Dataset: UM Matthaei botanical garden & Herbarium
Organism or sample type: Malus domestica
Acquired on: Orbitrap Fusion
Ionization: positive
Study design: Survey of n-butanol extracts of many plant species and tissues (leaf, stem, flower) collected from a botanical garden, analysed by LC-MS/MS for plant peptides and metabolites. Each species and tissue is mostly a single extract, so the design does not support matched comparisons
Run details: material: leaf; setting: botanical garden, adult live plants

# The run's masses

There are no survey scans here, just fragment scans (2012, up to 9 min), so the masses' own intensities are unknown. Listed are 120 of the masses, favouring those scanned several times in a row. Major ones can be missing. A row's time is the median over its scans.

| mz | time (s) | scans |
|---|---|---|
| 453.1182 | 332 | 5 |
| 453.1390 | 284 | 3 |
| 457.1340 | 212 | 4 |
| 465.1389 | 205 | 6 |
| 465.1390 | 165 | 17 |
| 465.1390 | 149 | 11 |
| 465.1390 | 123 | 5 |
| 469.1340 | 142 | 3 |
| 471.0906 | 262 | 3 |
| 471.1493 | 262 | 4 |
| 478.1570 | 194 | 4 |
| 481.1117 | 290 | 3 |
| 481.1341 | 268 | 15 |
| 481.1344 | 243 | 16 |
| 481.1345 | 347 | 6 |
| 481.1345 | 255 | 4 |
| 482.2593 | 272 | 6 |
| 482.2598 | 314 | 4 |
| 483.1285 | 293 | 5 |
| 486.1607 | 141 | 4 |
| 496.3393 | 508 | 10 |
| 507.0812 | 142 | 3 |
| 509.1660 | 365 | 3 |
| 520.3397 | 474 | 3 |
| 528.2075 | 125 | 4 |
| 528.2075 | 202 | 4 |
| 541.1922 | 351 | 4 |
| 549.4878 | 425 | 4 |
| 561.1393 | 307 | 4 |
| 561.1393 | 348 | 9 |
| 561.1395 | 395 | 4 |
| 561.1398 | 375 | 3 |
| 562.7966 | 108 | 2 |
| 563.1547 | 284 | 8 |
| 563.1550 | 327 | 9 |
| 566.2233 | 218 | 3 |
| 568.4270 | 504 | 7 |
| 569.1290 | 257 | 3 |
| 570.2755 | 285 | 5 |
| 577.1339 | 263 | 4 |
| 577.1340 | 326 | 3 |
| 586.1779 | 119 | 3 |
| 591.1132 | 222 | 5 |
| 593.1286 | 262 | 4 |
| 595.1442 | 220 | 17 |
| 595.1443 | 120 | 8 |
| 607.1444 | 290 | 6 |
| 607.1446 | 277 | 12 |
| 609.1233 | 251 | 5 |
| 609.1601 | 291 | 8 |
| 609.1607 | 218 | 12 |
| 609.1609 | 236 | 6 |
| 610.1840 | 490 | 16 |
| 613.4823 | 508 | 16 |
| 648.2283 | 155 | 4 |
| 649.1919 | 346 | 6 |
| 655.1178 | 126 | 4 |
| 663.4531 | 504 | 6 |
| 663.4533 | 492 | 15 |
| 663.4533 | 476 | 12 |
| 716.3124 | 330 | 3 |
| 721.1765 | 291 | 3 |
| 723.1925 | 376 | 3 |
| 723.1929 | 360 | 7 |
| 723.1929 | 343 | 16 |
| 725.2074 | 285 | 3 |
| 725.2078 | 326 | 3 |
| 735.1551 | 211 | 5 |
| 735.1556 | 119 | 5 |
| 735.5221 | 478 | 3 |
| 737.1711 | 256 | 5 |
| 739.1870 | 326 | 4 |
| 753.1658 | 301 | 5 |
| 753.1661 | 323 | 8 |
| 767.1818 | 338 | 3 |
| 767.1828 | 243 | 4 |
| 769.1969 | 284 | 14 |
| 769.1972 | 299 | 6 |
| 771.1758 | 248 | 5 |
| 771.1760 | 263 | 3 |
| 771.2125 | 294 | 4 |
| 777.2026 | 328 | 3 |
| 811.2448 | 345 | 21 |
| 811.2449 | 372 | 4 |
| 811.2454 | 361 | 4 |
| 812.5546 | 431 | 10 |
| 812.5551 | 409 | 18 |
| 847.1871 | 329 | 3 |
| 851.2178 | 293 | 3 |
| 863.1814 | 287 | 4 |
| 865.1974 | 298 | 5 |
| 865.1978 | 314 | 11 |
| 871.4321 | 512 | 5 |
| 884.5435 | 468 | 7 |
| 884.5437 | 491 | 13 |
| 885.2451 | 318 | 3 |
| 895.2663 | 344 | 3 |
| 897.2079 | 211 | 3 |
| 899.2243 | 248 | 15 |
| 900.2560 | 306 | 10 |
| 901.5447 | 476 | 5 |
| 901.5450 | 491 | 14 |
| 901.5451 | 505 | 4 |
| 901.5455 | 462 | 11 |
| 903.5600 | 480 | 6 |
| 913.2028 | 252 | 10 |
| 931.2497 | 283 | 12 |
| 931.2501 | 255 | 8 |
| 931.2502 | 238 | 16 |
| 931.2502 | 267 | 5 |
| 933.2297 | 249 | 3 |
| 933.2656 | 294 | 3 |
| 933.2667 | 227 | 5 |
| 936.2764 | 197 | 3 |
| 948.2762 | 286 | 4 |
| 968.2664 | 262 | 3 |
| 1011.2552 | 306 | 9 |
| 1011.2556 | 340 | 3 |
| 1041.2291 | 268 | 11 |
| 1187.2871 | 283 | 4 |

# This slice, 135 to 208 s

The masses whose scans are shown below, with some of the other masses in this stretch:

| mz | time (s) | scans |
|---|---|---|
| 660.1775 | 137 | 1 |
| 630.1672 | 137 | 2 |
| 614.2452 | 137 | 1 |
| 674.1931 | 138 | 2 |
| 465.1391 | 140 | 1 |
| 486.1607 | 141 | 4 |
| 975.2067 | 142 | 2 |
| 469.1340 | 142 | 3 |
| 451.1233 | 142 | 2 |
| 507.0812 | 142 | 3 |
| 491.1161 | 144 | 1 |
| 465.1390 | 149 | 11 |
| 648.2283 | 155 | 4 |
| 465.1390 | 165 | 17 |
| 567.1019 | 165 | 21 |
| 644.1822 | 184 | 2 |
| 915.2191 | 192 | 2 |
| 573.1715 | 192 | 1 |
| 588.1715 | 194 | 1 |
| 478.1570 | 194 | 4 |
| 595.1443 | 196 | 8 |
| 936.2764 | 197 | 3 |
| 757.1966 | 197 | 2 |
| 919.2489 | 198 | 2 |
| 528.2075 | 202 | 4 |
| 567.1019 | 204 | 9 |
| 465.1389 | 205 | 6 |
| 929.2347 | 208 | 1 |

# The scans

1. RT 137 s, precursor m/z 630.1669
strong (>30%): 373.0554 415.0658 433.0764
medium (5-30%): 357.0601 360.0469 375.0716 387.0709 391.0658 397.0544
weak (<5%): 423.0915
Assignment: C26H32NO17+; most likely C26H28O17 as [M+NH4]+. No structure assigned.
Peak formulas, by exact mass: 357.0601: C18H13O8+; 373.0554: C18H13O9+; 375.0716: C18H15O9+; 387.0709: C19H15O9+; 391.0658: C18H15O10+; 423.0915: C19H19O11+; 433.0764: C20H17O11+

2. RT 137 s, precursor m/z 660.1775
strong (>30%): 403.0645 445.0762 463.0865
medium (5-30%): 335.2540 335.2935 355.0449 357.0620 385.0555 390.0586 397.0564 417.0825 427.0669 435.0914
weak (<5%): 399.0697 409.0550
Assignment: C27H34NO18+; most likely C27H30O18 as [M+NH4]+. No structure assigned.
Peak formulas, by exact mass: 355.0449: C18H11O8+; 357.0620: C18H13O8+; 390.0586: C18H14O10+•; 403.0645: C19H15O10+; 417.0825: C20H17O10+; 435.0914: C20H19O11+; 463.0865: C21H19O12+

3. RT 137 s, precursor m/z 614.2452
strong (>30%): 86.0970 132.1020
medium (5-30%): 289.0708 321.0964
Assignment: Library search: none. Tentative formulas, best first: C28H40NO14+ 0.79. Assuming C28H40NO14+: assigned ions: 321.0964 C16H17O7+, 289.0708 C15H13O6+.

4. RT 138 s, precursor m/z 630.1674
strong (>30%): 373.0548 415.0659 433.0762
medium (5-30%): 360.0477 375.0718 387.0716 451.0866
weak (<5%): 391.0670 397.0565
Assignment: C26H32NO17+; most likely C26H28O17 as [M+NH4]+. No structure assigned.
Peak formulas, by exact mass: 373.0548: C18H13O9+; 375.0718: C18H15O9+; 387.0716: C19H15O9+; 391.0670: C18H15O10+; 433.0762: C20H17O11+; 451.0866: C20H19O12+

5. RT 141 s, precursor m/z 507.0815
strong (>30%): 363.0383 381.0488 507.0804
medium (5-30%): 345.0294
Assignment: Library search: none. Tentative formulas, best first: C19H25O12P2+ 0.75; C20H19N4O10S+ 0.25. The first would be C19H24O12P2 as [M+H]+. Assuming C19H25O12P2+: peaks explained: 381.0488 C13H19O9P2+, 363.0383 C13H17O8P2+, 345.0294 C13H15O7P2+. Precursor loses C6H10O5 to 345.0294.

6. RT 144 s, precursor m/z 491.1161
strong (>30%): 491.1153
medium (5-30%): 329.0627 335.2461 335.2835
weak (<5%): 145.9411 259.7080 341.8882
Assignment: Ion formula probably C21H24NaO12+.

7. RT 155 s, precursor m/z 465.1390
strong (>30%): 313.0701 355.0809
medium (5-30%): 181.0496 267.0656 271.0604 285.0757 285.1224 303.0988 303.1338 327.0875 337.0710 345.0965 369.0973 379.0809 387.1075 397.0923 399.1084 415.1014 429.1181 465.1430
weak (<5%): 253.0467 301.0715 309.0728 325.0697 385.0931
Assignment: C22H25O11+; most likely C22H24O11 as [M+H]+. No structure assigned.
Peak formulas, by exact mass: 181.0496: C9H9O4+; 267.0656: C16H11O4+; 271.0604: C15H11O5+; 285.0757: C16H13O5+; 301.0715: C16H13O6+; 313.0701: C17H13O6+; 327.0875: C18H15O6+; 337.0710: C19H13O6+; 345.0965: C18H17O7+; 355.0809: C19H15O7+; 369.0973: C20H17O7+; 379.0809: C21H15O7+; 385.0931: C20H17O8+; 387.1075: C20H19O8+; 397.0923: C21H17O8+; 399.1084: C21H19O8+; 415.1014: C21H19O9+; 429.1181: C22H21O9+; 465.1430: C22H25O11+ precursor

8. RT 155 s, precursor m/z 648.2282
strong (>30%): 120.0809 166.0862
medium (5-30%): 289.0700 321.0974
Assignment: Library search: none. Tentative formulas, best first: C31H38NO14+ 0.80. The first would be C31H34O14 as [M+NH4]+. Assuming C31H38NO14+: assigned product ions: 321.0974 C16H17O7+, 289.0700 C15H13O6+, 166.0862 C9H12NO2+.

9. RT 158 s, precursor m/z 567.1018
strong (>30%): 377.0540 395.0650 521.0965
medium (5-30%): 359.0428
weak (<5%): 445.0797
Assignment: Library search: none. Tentative formulas, best first: C22H23N4O12S+ 0.15; C24H24ClN2O12+ 0.13. Precursor loses CH2O2 to 521.0965.

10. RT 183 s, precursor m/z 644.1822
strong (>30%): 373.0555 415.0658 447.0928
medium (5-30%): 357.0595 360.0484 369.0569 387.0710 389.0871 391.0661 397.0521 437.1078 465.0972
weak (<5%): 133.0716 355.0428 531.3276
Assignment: C27H34NO17+; most likely C27H30O17 as [M+NH4]+. No structure assigned.
Peak formulas, by exact mass: 357.0595: C18H13O8+; 373.0555: C18H13O9+; 387.0710: C19H15O9+; 389.0871: C19H17O9+; 391.0661: C18H15O10+; 437.1078: C20H21O11+; 447.0928: C21H19O11+

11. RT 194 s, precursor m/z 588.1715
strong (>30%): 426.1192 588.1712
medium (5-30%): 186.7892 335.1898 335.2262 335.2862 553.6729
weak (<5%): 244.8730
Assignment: Ion formula probably C28H30NO13+. Another ion of the same compound would help confirm this.
Peak formulas, by exact mass: 426.1192: C22H20NO8+; 588.1712: C28H30NO13+ precursor

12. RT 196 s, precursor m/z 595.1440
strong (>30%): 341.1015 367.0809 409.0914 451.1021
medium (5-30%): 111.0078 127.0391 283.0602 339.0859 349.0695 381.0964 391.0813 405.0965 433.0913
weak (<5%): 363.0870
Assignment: The ion is C30H27O13+.
Peak formulas, by exact mass: 111.0078: C5H3O3+; 127.0391: C6H7O3+; 283.0602: C16H11O5+; 339.0859: C19H15O6+; 341.1015: C19H17O6+; 349.0695: C20H13O6+; 363.0870: C21H15O6+; 367.0809: C20H15O7+; 381.0964: C21H17O7+; 391.0813: C22H15O7+; 405.0965: C23H17O7+; 409.0914: C22H17O8+; 433.0913: C24H17O8+; 451.1021: C24H19O9+

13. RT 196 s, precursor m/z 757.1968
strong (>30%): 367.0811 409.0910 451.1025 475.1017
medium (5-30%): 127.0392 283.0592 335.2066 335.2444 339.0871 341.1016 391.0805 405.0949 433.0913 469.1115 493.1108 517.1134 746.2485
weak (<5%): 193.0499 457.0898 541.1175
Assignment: Ion formula probably C36H37O18+.
Peak formulas, by exact mass: 127.0392: C6H7O3+; 193.0499: C10H9O4+; 283.0592: C16H11O5+; 339.0871: C19H15O6+; 341.1016: C19H17O6+; 367.0811: C20H15O7+; 391.0805: C22H15O7+; 409.0910: C22H17O8+; 433.0913: C24H17O8+; 451.1025: C24H19O9+; 469.1115: C24H21O10+; 475.1017: C26H19O9+; 517.1134: C28H21O10+; 541.1175: C23H25O15+

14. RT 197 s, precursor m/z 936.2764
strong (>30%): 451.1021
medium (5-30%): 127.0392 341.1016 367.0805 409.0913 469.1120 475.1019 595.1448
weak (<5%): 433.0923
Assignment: Ion formula probably C40H51NNaO23+. Another ion of the same compound would help confirm this.
Peak formulas, by exact mass: 127.0392: C6H7O3+; 433.0923: C24H17O8+

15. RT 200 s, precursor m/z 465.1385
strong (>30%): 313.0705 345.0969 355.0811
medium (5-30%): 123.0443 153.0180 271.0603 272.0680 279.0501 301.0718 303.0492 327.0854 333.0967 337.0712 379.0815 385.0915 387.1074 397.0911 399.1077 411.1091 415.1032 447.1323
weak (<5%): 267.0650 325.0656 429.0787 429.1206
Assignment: C22H25O11+; most likely C22H24O11 as [M+H]+. No structure assigned.
Peak formulas, by exact mass: 123.0443: C7H7O2+; 153.0180: C7H5O4+; 267.0650: C16H11O4+; 271.0603: C15H11O5+; 279.0501: C13H11O7+; 301.0718: C16H13O6+; 303.0492: C15H11O7+; 313.0705: C17H13O6+; 327.0854: C18H15O6+; 333.0967: C17H17O7+; 337.0712: C19H13O6+; 345.0969: C18H17O7+; 355.0811: C19H15O7+; 379.0815: C21H15O7+; 385.0915: C20H17O8+; 387.1074: C20H19O8+; 397.0911: C21H17O8+; 399.1077: C21H19O8+; 411.1091: C22H19O8+; 415.1032: C21H19O9+; 429.1206: C22H21O9+

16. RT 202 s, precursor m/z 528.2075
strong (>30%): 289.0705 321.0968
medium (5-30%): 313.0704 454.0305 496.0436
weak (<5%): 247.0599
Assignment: C24H34NO12+; most likely C24H30O12 as [M+NH4]+. No structure assigned.
Peak formulas, by exact mass: 247.0599: C13H11O5+; 289.0705: C15H13O6+; 321.0968: C16H17O7+

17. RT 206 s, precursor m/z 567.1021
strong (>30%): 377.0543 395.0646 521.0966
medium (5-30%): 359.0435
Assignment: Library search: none. Tentative formulas, best first: C22H23N4O12S+ 0.32. Precursor loses CH2O2 to 521.0966.

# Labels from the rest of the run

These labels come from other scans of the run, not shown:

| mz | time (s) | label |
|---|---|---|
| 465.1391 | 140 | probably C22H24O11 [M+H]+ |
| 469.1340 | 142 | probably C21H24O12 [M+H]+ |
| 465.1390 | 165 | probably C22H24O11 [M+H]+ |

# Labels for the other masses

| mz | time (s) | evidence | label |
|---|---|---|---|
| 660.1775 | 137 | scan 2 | probably C27H30O18 [M+NH4]+ |
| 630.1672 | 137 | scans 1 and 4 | probably C26H28O17 [M+NH4]+ |
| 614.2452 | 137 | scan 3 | unassigned |
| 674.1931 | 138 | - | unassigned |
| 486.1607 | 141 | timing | probably [M+NH4]+ of the molecule that gives 469.1340 (C21H24O12) |
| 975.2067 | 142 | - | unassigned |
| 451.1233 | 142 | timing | probably [M+H-H2O]+ of the molecule that gives 469.1340 (C21H24O12) |
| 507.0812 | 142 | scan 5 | unassigned |
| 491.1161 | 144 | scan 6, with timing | probably [M+Na]+ of the molecule that gives 469.1340 (C21H24O12) |
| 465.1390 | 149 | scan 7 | probably C22H24O11 [M+H]+ |
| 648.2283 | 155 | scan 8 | unassigned |
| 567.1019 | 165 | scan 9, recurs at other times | unassigned (perhaps background, or a peak's tail) |
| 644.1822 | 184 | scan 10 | probably C27H30O17 [M+NH4]+ |
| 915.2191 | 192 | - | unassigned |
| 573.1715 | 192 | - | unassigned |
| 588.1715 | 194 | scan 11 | tentatively C28H30NO13+ |
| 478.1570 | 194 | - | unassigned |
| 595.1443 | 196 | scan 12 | C30H27O13+ |
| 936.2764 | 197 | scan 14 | tentatively C40H51NNaO23+ |
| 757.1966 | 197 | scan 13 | tentatively C36H37O18+ |
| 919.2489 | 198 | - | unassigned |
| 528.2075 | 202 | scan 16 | probably C24H30O12 [M+NH4]+ |
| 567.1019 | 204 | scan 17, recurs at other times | unassigned (perhaps background, or a peak's tail) |
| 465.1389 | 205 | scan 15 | probably C22H24O11 [M+H]+ |
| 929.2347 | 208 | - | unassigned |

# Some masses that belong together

- At 142 s, 4 masses probably come from one molecule, C21H24O12: 469.1340 [M+H]+, 491.1161 [M+Na]+, 486.1607 [M+NH4]+ and 451.1233 [M+H-H2O]+.